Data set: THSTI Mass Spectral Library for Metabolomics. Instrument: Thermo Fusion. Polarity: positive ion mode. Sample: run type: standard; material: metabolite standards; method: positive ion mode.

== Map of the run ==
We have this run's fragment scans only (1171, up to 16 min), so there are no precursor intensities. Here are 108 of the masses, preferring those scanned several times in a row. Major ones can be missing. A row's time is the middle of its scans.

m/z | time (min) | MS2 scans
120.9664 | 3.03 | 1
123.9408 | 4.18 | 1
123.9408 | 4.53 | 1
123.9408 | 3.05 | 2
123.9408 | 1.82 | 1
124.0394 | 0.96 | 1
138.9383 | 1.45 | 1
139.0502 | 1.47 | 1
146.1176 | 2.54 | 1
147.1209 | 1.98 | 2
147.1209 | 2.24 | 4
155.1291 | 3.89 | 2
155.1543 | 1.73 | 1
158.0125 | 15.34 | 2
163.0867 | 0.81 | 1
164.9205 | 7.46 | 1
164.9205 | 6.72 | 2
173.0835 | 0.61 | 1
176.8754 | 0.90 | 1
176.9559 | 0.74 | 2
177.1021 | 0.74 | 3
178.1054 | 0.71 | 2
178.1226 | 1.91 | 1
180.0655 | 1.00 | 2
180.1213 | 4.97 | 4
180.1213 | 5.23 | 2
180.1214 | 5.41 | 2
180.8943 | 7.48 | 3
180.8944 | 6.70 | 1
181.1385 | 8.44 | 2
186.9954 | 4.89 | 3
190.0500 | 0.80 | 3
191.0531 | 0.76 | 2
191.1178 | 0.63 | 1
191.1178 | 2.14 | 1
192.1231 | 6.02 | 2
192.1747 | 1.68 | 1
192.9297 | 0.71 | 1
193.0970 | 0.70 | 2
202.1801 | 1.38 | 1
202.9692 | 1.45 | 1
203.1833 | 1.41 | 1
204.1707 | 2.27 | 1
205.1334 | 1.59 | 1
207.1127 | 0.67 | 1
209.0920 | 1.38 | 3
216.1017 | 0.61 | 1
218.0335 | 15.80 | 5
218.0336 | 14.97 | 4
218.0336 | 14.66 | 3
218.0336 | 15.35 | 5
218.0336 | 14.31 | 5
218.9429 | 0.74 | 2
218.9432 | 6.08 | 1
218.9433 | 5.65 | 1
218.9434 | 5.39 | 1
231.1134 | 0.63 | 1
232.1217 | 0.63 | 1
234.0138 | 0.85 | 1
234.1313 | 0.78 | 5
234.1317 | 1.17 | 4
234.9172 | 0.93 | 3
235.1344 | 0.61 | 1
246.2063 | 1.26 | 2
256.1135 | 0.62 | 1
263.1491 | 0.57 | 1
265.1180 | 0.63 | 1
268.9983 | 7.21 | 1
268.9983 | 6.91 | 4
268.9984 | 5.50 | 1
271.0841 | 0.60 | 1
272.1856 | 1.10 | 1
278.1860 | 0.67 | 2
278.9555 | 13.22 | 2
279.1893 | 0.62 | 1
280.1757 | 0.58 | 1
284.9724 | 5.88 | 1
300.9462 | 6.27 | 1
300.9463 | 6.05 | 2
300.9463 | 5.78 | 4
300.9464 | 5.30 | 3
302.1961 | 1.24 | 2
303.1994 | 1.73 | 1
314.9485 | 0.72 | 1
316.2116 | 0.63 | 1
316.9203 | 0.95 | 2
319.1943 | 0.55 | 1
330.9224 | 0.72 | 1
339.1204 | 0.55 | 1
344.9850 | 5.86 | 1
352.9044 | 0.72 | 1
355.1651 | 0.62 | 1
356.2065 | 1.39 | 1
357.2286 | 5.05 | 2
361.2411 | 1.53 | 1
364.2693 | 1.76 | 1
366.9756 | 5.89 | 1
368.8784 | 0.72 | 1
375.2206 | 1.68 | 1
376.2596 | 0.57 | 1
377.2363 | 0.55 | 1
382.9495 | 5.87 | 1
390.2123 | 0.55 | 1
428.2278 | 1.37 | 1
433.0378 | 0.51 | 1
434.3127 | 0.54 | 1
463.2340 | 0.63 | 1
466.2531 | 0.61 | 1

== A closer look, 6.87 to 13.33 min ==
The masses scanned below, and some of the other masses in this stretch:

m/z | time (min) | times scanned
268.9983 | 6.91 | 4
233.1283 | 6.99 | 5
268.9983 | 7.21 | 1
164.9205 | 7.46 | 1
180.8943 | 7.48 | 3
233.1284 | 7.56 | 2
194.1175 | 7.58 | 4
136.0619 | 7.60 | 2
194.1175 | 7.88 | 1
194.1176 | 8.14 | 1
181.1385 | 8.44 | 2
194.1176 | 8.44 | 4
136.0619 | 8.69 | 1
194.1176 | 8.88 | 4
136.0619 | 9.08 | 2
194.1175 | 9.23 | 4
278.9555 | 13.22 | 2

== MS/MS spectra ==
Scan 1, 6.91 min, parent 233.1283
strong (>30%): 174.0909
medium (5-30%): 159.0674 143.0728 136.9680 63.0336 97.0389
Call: Likely Melatonin, COc1ccc2[nH]cc(CCNC(C)=O)c2c1 (C13H16N2O2, [M+H]+). Confidence 0.71.
Candidates for C13H16N2O2 [M+H]+, with the chance of each:
Melatonin, COc1ccc2[nH]cc(CCNC(C)=O)c2c1: 71%
none of these: 29%
Peak formulas, by exact mass:
m/z 174.0909 C11H12NO+ (*CCc1c[nH]c2ccc(OC)cc12)
m/z 159.0674 C10H9NO+•
m/z 97.0389 C4H5N2O+ (loss of C9H12O)

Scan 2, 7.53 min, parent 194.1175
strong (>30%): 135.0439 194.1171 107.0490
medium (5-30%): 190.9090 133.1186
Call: Ion formula C11H16NO2+; adduct and structure open. Confidence 0.99.
Peak formulas, by exact mass:
m/z 194.1171 C11H16NO2+ (precursor)
m/z 135.0439 C8H7O2+ (loss of C3H9N)
m/z 107.0490 C7H7O+ (loss of C4H9NO)

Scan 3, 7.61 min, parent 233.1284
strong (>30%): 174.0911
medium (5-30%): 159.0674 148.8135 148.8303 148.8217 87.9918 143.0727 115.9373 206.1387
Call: [M+H]+ of C13H16N2O2; best candidate, uncertain: Melatonin, COc1ccc2[nH]cc(CCNC(C)=O)c2c1. Confidence 0.70.
Candidates for C13H16N2O2 [M+H]+, with the chance of each:
Melatonin, COc1ccc2[nH]cc(CCNC(C)=O)c2c1: 70%
none of these: 30%
Peak formulas, by exact mass:
m/z 174.0911 C11H12NO+ (loss of C2H5NO)
m/z 159.0674 C10H9NO+•

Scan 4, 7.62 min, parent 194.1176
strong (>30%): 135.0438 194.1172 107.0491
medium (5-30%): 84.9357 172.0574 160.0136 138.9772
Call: Ion formula C11H16NO2+; adduct and structure open. Confidence 0.99.
Peak formulas, by exact mass:
m/z 194.1172 C11H16NO2+ (precursor)
m/z 135.0438 C8H7O2+ (loss of C3H9N)
m/z 107.0491 C7H7O+ (loss of C4H9NO)

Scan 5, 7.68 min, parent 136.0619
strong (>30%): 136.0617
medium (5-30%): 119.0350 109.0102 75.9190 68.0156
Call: Ion formula C5H6N5+; adduct and structure open. Confidence 1.00.
Peak formulas, by exact mass:
m/z 136.0617 C5H6N5+ (precursor)
m/z 119.0350 C5H3N4+ (loss of NH3)

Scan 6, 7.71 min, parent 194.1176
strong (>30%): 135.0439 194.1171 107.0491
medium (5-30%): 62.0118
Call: Ion formula C11H16NO2+; adduct and structure open. Confidence 0.99.
Peak formulas, by exact mass:
m/z 194.1171 C11H16NO2+ (precursor)
m/z 135.0439 C8H7O2+ (loss of C3H9N)
m/z 107.0491 C7H7O+ (loss of C4H9NO)

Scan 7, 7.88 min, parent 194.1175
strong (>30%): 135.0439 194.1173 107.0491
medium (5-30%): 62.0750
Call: Ion formula C11H16NO2+; adduct and structure open. Confidence 0.99.
Peak formulas, by exact mass:
m/z 194.1173 C11H16NO2+ (precursor)
m/z 135.0439 C8H7O2+ (loss of C3H9N)
m/z 107.0491 C7H7O+ (loss of C4H9NO)

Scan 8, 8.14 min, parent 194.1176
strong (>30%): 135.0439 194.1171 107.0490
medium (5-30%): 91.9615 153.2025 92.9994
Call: Ion formula C11H16NO2+; adduct and structure open. Confidence 1.00.
Peak formulas, by exact mass:
m/z 194.1171 C11H16NO2+ (precursor)
m/z 135.0439 C8H7O2+ (loss of C3H9N)
m/z 107.0490 C7H7O+ (loss of C4H9NO)

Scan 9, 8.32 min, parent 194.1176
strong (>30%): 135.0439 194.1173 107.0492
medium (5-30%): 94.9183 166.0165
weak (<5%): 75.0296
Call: Ion formula C11H16NO2+; adduct and structure open. Confidence 1.00.
Peak formulas, by exact mass:
m/z 194.1173 C11H16NO2+ (precursor)
m/z 135.0439 C8H7O2+ (loss of C3H9N)
m/z 107.0492 C7H7O+ (loss of C4H9NO)

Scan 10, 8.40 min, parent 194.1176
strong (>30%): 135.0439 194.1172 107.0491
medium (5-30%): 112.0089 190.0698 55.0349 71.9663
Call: Ion formula C11H16NO2+; adduct and structure open. Confidence 0.99.
Peak formulas, by exact mass:
m/z 194.1172 C11H16NO2+ (precursor)
m/z 135.0439 C8H7O2+ (loss of C3H9N)
m/z 107.0491 C7H7O+ (loss of C4H9NO)

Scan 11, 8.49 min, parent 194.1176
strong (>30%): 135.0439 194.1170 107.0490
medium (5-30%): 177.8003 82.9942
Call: Ion formula C11H16NO2+; adduct and structure open. Confidence 1.00.
Peak formulas, by exact mass:
m/z 194.1170 C11H16NO2+ (precursor)
m/z 135.0439 C8H7O2+ (loss of C3H9N)
m/z 107.0490 C7H7O+ (loss of C4H9NO)

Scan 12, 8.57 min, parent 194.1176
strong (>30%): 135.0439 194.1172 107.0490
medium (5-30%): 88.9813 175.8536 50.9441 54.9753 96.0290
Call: Ion formula C11H16NO2+; adduct and structure open. Confidence 0.99.
Peak formulas, by exact mass:
m/z 194.1172 C11H16NO2+ (precursor)
m/z 135.0439 C8H7O2+ (loss of C3H9N)
m/z 107.0490 C7H7O+ (loss of C4H9NO)

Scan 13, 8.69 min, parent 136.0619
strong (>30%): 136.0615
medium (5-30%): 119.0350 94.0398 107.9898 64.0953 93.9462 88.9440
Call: Ion formula C5H6N5+; adduct and structure open. Confidence 1.00.
Peak formulas, by exact mass:
m/z 136.0615 C5H6N5+ (precursor)
m/z 119.0350 C5H3N4+ (loss of NH3)
m/z 94.0398 C4H4N3+ (loss of CH2N2)

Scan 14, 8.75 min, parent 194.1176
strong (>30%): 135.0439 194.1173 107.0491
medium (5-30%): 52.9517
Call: Ion formula C11H16NO2+; adduct and structure open. Confidence 0.99.
Peak formulas, by exact mass:
m/z 194.1173 C11H16NO2+ (precursor)
m/z 135.0439 C8H7O2+ (loss of C3H9N)
m/z 107.0491 C7H7O+ (loss of C4H9NO)

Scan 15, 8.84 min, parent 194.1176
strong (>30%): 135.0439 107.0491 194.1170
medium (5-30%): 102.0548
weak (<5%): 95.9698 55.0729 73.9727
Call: Ion formula C11H16NO2+; adduct and structure open. Confidence 0.99.
Peak formulas, by exact mass:
m/z 194.1170 C11H16NO2+ (precursor)
m/z 135.0439 C8H7O2+ (loss of C3H9N)
m/z 107.0491 C7H7O+ (loss of C4H9NO)
m/z 102.0548 C4H8NO2+ (loss of C7H8)

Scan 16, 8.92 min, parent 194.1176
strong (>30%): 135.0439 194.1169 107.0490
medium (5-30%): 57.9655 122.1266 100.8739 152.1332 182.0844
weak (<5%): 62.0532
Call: Ion formula C11H16NO2+; adduct and structure open. Confidence 0.99.
Peak formulas, by exact mass:
m/z 194.1169 C11H16NO2+ (precursor)
m/z 135.0439 C8H7O2+ (loss of C3H9N)
m/z 107.0490 C7H7O+ (loss of C4H9NO)

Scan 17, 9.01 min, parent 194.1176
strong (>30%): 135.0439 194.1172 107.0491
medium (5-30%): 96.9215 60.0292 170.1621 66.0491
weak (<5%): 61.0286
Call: Ion formula C11H16NO2+; adduct and structure open. Confidence 0.99.
Peak formulas, by exact mass:
m/z 194.1172 C11H16NO2+ (precursor)
m/z 135.0439 C8H7O2+ (loss of C3H9N)
m/z 107.0491 C7H7O+ (loss of C4H9NO)
m/z 61.0286 C2H5O2+ (loss of C9H11N)

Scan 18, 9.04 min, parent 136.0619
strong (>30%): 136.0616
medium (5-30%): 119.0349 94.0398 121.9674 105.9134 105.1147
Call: Ion formula C5H6N5+; adduct and structure open. Confidence 1.00.
Peak formulas, by exact mass:
m/z 136.0616 C5H6N5+ (precursor)
m/z 119.0349 C5H3N4+ (loss of NH3)
m/z 94.0398 C4H4N3+ (loss of CH2N2)

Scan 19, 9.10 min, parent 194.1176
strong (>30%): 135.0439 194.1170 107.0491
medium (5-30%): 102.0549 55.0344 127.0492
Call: Ion formula C11H16NO2+; adduct and structure open. Confidence 1.00.
Peak formulas, by exact mass:
m/z 194.1170 C11H16NO2+ (precursor)
m/z 135.0439 C8H7O2+ (loss of C3H9N)
m/z 107.0491 C7H7O+ (loss of C4H9NO)
m/z 102.0549 C4H8NO2+ (loss of C7H8)

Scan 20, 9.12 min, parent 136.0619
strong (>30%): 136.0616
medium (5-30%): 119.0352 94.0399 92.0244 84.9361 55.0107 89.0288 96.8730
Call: Ion formula C5H6N5+; adduct and structure open. Confidence 1.00.
Peak formulas, by exact mass:
m/z 136.0616 C5H6N5+ (precursor)
m/z 119.0352 C5H3N4+ (loss of NH3)
m/z 94.0399 C4H4N3+ (loss of CH2N2)
m/z 92.0244 C4H2N3+ (loss of CH4N2)

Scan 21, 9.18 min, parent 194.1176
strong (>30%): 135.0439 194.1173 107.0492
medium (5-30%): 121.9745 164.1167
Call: Ion formula C11H16NO2+; adduct and structure open. Confidence 1.00.
Peak formulas, by exact mass:
m/z 194.1173 C11H16NO2+ (precursor)
m/z 135.0439 C8H7O2+ (loss of C3H9N)
m/z 107.0492 C7H7O+ (loss of C4H9NO)

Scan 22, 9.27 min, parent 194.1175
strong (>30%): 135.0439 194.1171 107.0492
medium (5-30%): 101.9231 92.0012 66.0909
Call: Ion formula C11H16NO2+; adduct and structure open. Confidence 1.00.
Peak formulas, by exact mass:
m/z 194.1171 C11H16NO2+ (precursor)
m/z 135.0439 C8H7O2+ (loss of C3H9N)
m/z 107.0492 C7H7O+ (loss of C4H9NO)

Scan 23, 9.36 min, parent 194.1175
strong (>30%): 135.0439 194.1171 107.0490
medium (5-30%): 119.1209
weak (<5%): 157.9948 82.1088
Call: Ion formula C11H16NO2+; adduct and structure open. Confidence 1.00.
Peak formulas, by exact mass:
m/z 194.1171 C11H16NO2+ (precursor)
m/z 135.0439 C8H7O2+ (loss of C3H9N)
m/z 107.0490 C7H7O+ (loss of C4H9NO)

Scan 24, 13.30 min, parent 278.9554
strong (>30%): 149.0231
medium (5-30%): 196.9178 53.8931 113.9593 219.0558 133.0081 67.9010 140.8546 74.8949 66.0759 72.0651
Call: Ion formula probably C10H5FNaO3S2+. This scan alone may not settle the call. Confidence 0.78.
Peak formulas, by exact mass:
m/z 149.0231 C8H5O3+ (loss of C2FNaS2)

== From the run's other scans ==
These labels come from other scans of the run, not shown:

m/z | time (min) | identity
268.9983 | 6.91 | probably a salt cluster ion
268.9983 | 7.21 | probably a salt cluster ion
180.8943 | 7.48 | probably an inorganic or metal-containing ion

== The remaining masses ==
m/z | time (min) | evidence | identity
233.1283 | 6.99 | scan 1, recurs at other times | likely Melatonin, C13H16N2O2 [M+H]+ (perhaps background, or a peak's tail)
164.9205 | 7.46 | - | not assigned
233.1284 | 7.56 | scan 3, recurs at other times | tentatively Melatonin, C13H16N2O2 [M+H]+ (perhaps background, or a peak's tail)
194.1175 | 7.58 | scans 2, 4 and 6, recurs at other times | C11H16NO2+ (perhaps background, or a peak's tail)
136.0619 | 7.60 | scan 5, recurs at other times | C5H6N5+ (perhaps background, or a peak's tail)
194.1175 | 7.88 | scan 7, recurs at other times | C11H16NO2+ (perhaps background, or a peak's tail)
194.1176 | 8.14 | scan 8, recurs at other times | C11H16NO2+ (perhaps background, or a peak's tail)
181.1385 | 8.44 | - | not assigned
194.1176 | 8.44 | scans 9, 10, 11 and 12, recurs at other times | C11H16NO2+ (perhaps background, or a peak's tail)
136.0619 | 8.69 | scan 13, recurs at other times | C5H6N5+ (perhaps background, or a peak's tail)
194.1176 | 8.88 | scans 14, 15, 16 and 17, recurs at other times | C11H16NO2+ (perhaps background, or a peak's tail)
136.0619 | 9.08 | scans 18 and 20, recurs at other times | C5H6N5+ (perhaps background, or a peak's tail)
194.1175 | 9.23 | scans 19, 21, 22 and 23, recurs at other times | C11H16NO2+ (perhaps background, or a peak's tail)
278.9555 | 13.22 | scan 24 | tentatively C10H5FNaO3S2+